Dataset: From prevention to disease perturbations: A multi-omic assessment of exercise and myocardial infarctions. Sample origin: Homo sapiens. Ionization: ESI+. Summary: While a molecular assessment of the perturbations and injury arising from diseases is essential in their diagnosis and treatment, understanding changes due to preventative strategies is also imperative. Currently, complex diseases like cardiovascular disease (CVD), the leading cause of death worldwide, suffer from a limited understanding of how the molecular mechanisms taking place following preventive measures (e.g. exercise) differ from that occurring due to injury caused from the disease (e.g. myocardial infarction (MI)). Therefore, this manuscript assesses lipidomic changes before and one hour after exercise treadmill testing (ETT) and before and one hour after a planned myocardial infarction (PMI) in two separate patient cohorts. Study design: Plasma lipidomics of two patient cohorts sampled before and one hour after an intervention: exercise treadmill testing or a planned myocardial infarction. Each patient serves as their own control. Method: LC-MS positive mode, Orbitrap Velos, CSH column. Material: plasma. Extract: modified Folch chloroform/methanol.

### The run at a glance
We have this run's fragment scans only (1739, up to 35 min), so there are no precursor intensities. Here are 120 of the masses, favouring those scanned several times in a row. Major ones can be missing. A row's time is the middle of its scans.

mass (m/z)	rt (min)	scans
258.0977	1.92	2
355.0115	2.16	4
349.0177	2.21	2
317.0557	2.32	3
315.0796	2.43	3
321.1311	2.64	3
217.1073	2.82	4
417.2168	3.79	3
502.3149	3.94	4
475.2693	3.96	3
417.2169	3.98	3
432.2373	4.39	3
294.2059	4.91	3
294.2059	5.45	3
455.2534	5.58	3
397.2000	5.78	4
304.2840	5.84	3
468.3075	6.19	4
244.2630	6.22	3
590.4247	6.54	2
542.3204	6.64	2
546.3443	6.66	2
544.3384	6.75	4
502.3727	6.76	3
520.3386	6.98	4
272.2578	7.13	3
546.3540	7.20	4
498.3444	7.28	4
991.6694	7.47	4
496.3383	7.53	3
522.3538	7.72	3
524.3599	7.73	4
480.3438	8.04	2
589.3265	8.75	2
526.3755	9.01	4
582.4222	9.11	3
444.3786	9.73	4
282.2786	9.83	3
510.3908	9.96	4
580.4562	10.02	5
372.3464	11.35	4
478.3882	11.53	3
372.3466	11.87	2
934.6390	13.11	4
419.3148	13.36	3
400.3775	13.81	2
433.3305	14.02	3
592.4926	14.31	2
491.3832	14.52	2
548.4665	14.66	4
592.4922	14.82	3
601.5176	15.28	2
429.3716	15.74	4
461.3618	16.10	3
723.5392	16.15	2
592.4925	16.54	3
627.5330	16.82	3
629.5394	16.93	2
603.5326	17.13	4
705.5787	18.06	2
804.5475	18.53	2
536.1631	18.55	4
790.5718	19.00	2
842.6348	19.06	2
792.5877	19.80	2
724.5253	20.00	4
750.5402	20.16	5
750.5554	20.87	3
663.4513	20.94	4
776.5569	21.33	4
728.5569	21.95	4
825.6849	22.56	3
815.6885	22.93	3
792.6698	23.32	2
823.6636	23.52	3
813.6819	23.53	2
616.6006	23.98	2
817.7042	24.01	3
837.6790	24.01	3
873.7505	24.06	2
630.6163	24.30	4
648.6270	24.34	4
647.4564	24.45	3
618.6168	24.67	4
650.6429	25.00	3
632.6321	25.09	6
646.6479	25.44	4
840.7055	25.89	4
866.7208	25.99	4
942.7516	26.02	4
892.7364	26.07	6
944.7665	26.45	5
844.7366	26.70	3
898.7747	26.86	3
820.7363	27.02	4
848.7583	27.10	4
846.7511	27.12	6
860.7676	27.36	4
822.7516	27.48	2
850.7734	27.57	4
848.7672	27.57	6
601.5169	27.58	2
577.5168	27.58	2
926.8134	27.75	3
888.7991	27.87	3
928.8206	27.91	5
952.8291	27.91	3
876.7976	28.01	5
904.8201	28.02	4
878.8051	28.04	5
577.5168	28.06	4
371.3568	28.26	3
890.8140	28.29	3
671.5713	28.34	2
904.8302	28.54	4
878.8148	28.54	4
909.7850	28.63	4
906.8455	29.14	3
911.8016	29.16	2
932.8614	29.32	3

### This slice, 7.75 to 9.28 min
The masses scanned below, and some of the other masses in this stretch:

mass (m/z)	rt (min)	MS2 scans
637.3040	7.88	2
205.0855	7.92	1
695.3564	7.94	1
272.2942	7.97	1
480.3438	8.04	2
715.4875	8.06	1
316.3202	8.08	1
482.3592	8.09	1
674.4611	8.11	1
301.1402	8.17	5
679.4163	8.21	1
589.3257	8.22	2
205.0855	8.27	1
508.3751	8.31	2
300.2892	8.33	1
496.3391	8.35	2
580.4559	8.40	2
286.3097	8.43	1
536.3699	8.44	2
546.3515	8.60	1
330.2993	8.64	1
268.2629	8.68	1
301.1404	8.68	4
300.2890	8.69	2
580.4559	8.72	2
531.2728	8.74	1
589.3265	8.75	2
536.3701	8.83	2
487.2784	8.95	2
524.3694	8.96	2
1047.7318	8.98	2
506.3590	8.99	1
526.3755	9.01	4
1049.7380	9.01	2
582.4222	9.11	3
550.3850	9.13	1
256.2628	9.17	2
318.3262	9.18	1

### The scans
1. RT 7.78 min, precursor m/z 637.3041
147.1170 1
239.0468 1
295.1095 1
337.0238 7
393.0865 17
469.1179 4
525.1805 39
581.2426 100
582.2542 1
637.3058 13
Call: Neutral losses: C4H8 to 581.2426. Tentative formulas, best first: C29H49O15+, score 0.86. If right, neutral C29H48O15, [M+H]+. If C29H49O15+: assigned product ions: 581.2426 C25H41O15+, 525.1805 C21H33O15+, 469.1179 C17H25O15+, 393.0865 C11H21O15+. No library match.

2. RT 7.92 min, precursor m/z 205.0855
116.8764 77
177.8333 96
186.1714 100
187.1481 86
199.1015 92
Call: Ion formula probably C12H13O3+.

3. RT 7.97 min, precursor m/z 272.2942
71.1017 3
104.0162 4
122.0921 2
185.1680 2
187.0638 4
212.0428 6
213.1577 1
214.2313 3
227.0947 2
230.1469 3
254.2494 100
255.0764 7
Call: Ion formula probably C17H38NO+. This scan alone may not settle the call.

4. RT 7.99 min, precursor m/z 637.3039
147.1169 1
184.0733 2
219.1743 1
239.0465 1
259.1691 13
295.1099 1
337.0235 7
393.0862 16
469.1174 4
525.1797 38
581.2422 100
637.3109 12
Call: Neutral losses: C4H8 to 581.2422. Tentative formulas, best first: C29H49O15+, score 0.72; C27H50NaO15+, score 0.23. If right, neutral C29H48O15, [M+H]+. If C29H49O15+: fragments: 581.2422 C25H41O15+, 525.1797 C21H33O15+, 393.0862 C11H21O15+, 259.1691 C17H23O2+. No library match.

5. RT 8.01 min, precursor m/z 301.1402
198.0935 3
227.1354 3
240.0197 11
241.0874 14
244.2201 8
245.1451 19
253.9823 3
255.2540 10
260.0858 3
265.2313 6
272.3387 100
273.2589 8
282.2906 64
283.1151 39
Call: The ion is C16H22NaO4+. Another ion of the same compound would help confirm this.

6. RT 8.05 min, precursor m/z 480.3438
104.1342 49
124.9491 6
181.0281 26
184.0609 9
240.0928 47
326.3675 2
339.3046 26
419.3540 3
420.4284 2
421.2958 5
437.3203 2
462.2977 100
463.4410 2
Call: Ion formula probably C24H51NO6P+. This scan alone may not settle the call.

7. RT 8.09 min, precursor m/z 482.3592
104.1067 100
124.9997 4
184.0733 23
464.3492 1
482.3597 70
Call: Likely the lipid LPC O-16:0 (C24H52NO6P, [M+H]+).
Peak formulas, by exact mass: 104.1067 C5H14NO+ | 124.9997 C2H6O4P+ | 184.0733 C5H15NO4P+ | 482.3597 C24H53NO6P+ (precursor)

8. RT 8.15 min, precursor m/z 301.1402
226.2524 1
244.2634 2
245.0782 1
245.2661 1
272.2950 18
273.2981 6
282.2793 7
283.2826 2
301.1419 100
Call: Ion formula probably C16H22NaO4+. Another ion of the same compound would help confirm this.

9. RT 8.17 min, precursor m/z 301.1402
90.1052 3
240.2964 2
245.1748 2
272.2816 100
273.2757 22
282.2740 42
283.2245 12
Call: Ion formula probably C16H22NaO4+. Another ion of the same compound would help confirm this. Some main peaks are unassigned, so the spectrum may be mixed.

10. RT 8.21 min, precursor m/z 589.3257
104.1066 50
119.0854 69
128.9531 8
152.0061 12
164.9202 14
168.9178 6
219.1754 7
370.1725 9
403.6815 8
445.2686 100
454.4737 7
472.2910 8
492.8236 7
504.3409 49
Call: Fragments with one fitting formula: 119.0854 C9H11+, 104.1066 C5H14NO+. No confident formula. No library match.

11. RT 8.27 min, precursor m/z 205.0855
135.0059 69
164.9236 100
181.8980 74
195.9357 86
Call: Ion formula probably C12H13O3+. This scan alone may not settle the call.

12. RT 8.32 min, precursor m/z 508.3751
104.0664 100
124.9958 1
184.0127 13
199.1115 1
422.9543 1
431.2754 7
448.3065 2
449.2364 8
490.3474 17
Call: Ion formula probably C26H55NO6P+. This scan alone may not settle the call.

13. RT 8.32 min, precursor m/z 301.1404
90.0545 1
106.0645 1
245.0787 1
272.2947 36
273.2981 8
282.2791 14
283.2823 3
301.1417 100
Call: The ion is C16H22NaO4+. Another ion of the same compound would help confirm this.

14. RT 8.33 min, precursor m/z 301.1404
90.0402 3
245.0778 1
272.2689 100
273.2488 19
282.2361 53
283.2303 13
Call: The ion is C16H22NaO4+. Another ion of the same compound would help confirm this. Some main peaks are unassigned, so the spectrum may be mixed.

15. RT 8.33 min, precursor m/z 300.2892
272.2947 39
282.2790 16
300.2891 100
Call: Ion C18H38NO2+, likely [M+H]+ of C18H37NO2; structure open. This scan alone may not settle the call.
Peak formulas, by exact mass: 272.2947 C17H38NO+ (CO lost) | 282.2790 C18H36NO+ (H2O lost) | 300.2891 C18H38NO2+ (precursor)

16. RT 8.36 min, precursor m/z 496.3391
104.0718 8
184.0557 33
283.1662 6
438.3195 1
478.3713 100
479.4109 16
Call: The ion is C24H51NO7P+. This scan alone may not settle the call. Some main peaks are unassigned, so the spectrum may be mixed.

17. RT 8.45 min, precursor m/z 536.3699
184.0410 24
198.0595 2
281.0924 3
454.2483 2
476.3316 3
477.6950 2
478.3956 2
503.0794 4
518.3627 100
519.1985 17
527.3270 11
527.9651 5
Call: The ion is C27H55NO7P+. This scan alone may not settle the call.

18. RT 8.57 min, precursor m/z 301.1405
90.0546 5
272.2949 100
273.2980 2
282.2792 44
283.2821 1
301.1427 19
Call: The ion is C16H22NaO4+. Another ion of the same compound would help confirm this.

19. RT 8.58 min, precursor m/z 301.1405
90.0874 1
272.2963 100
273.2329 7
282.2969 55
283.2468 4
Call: The ion is C16H22NaO4+. Another ion of the same compound would help confirm this. Some main peaks are unassigned, so the spectrum may be mixed.

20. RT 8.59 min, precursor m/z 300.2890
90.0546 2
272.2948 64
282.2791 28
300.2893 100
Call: Ion C18H38NO2+, likely [M+H]+ of C18H37NO2; structure open.
Peak formulas, by exact mass: 272.2948 C17H38NO+ (CO lost) | 282.2791 C18H36NO+ (H2O lost) | 300.2893 C18H38NO2+ (precursor)

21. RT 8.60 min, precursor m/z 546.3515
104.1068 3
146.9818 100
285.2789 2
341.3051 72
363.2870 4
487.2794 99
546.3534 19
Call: Likely the lipid LPC 18:0 (C26H54NO7P, [M+Na]+).
Peak formulas, by exact mass: 146.9818 C2H5NaO4P+ | 341.3051 C21H41O3+ | 487.2794 C23H45NaO7P+ (C3H9N lost) | 546.3534 C26H54NNaO7P+ (precursor)

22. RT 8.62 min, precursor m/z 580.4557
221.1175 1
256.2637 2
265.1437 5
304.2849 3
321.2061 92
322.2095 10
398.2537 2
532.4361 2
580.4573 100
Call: Tentative formulas, best first: C34H62NO6+, score 0.89. If C34H62NO6+: fragment formulas: 321.2061 C19H29O4+, 265.1437 C15H21O4+. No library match.

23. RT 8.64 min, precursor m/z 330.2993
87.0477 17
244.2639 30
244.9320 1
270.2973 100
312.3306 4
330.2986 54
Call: The ion is C19H40NO3+. Some main peaks are unassigned, so the spectrum may be mixed.

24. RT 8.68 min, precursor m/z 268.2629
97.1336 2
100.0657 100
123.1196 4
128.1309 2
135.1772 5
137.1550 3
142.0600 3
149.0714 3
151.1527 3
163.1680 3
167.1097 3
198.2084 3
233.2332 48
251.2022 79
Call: The ion is C17H34NO+. This scan alone may not settle the call. Some main peaks are unassigned, so the spectrum may be mixed.

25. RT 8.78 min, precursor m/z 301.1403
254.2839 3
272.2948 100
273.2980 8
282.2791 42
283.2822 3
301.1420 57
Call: The ion is C16H22NaO4+. Another ion of the same compound would help confirm this.

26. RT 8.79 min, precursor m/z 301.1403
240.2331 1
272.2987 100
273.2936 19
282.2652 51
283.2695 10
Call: Ion formula probably C16H22NaO4+. Some main peaks are unassigned, so the spectrum may be mixed.

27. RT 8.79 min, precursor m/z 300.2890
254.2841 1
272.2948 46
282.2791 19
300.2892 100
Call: Ion C18H38NO2+, likely [M+H]+ of C18H37NO2; structure open.
Peak formulas, by exact mass: 272.2948 C17H38NO+ (CO lost) | 282.2791 C18H36NO+ (H2O lost) | 300.2892 C18H38NO2+ (precursor)

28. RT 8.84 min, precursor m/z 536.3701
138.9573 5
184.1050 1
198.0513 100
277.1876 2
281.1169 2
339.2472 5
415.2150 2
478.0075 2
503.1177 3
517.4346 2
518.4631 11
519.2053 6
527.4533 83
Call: Ion formula probably C27H55NO7P+.

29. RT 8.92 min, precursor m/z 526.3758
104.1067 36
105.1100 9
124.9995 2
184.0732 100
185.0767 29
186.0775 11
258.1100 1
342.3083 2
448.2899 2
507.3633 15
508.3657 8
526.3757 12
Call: The ion is C26H55NO7P+. Likely class: Glycerophospholipids. The selected precursor is its M+2 isotope peak.

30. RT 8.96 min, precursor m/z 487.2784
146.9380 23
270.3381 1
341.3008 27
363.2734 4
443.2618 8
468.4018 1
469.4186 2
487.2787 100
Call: Ion formula probably C23H45NaO7P+. This scan alone may not settle the call.

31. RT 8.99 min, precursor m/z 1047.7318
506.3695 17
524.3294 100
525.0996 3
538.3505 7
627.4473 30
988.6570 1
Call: Ion formula probably C52H109N2O14P2+. Another ion of the same compound would help confirm this. Some main peaks are unassigned, so the spectrum may be mixed.

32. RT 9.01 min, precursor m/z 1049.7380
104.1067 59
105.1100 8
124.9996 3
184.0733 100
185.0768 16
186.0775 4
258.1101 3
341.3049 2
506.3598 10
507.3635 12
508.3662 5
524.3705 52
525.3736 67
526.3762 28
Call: The ion is C52H109N2O14P2+. The selected precursor is its M+2 isotope peak.

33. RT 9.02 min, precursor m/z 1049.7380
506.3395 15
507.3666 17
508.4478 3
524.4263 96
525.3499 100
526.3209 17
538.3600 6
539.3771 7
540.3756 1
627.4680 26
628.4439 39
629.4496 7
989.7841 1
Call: Ion formula probably C52H109N2O14P2+. The selected precursor is its M+2 isotope peak.

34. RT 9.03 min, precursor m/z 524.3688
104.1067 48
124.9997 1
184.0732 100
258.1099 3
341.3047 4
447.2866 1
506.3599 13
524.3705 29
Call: lysophosphatidylcholine; LPC 18:0; C26H54NO7P; [M+H]+.
Peak formulas, by exact mass: 104.1067 C5H14NO+ | 184.0732 C5H15NO4P+ | 506.3599 C26H53NO6P+ (H2O lost) | 524.3705 C26H55NO7P+ (precursor)

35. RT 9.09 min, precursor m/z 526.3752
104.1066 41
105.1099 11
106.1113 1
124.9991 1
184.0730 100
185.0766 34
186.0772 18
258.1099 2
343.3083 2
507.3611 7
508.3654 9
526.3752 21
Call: Ion formula probably C26H55NO7P+. The selected precursor is its M+2 isotope peak.

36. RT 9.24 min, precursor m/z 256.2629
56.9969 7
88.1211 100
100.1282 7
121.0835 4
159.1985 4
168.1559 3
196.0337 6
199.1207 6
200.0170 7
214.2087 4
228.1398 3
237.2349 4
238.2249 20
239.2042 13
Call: Ion formula probably C16H34NO+. Some main peaks are unassigned, so the spectrum may be mixed.

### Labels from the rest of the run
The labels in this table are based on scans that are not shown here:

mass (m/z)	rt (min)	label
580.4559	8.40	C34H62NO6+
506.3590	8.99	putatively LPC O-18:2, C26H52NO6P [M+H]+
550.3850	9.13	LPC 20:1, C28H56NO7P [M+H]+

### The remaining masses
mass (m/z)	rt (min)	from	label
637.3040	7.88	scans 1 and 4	not assigned
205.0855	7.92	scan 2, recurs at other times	tentatively C12H13O3+ (perhaps background, or a peak's tail)
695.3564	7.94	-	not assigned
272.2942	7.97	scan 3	tentatively C17H38NO+
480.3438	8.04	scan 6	tentatively C24H51NO6P+
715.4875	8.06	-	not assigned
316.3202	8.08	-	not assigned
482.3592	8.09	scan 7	likely LPC O-16:0, C24H52NO6P [M+H]+
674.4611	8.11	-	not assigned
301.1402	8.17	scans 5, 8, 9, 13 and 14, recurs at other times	probably C16H22NaO4+ (perhaps background, or a peak's tail)
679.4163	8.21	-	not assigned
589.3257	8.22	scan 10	not assigned
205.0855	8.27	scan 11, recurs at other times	tentatively C12H13O3+ (perhaps background, or a peak's tail)
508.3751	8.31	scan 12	tentatively C26H55NO6P+
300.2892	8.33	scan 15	probably C18H37NO2 [M+H]+
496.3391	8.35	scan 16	probably C24H51NO7P+ (the spectrum may be mixed)
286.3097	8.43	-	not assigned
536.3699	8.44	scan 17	probably C27H55NO7P+
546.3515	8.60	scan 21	likely LPC 18:0, C26H54NO7P [M+Na]+
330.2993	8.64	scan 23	probably C19H40NO3+ (the spectrum may be mixed)
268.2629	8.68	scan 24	probably C17H34NO+ (the spectrum may be mixed)
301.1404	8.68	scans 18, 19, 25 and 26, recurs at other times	probably C16H22NaO4+ (perhaps background, or a peak's tail)
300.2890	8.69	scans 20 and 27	probably C18H37NO2 [M+H]+
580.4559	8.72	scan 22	not assigned
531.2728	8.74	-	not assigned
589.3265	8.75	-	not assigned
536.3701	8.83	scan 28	tentatively C27H55NO7P+
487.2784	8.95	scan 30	tentatively C23H45NaO7P+
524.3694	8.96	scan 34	LPC 18:0, C26H54NO7P [M+H]+
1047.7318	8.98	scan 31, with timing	probably [2M+H]+ of the molecule that gives 524.3694 (LPC 18:0)
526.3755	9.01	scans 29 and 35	perhaps an isotope peak of C26H55NO7P+
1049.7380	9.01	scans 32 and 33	perhaps an isotope peak of C52H109N2O14P2+
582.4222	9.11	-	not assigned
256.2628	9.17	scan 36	tentatively C16H34NO+ (the spectrum may be mixed)
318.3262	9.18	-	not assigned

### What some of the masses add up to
- At 8.96 min, 2 masses probably come from one molecule, LPC 18:0 (C26H54NO7P): 524.3694 [M+H]+ and 1047.7318 [2M+H]+.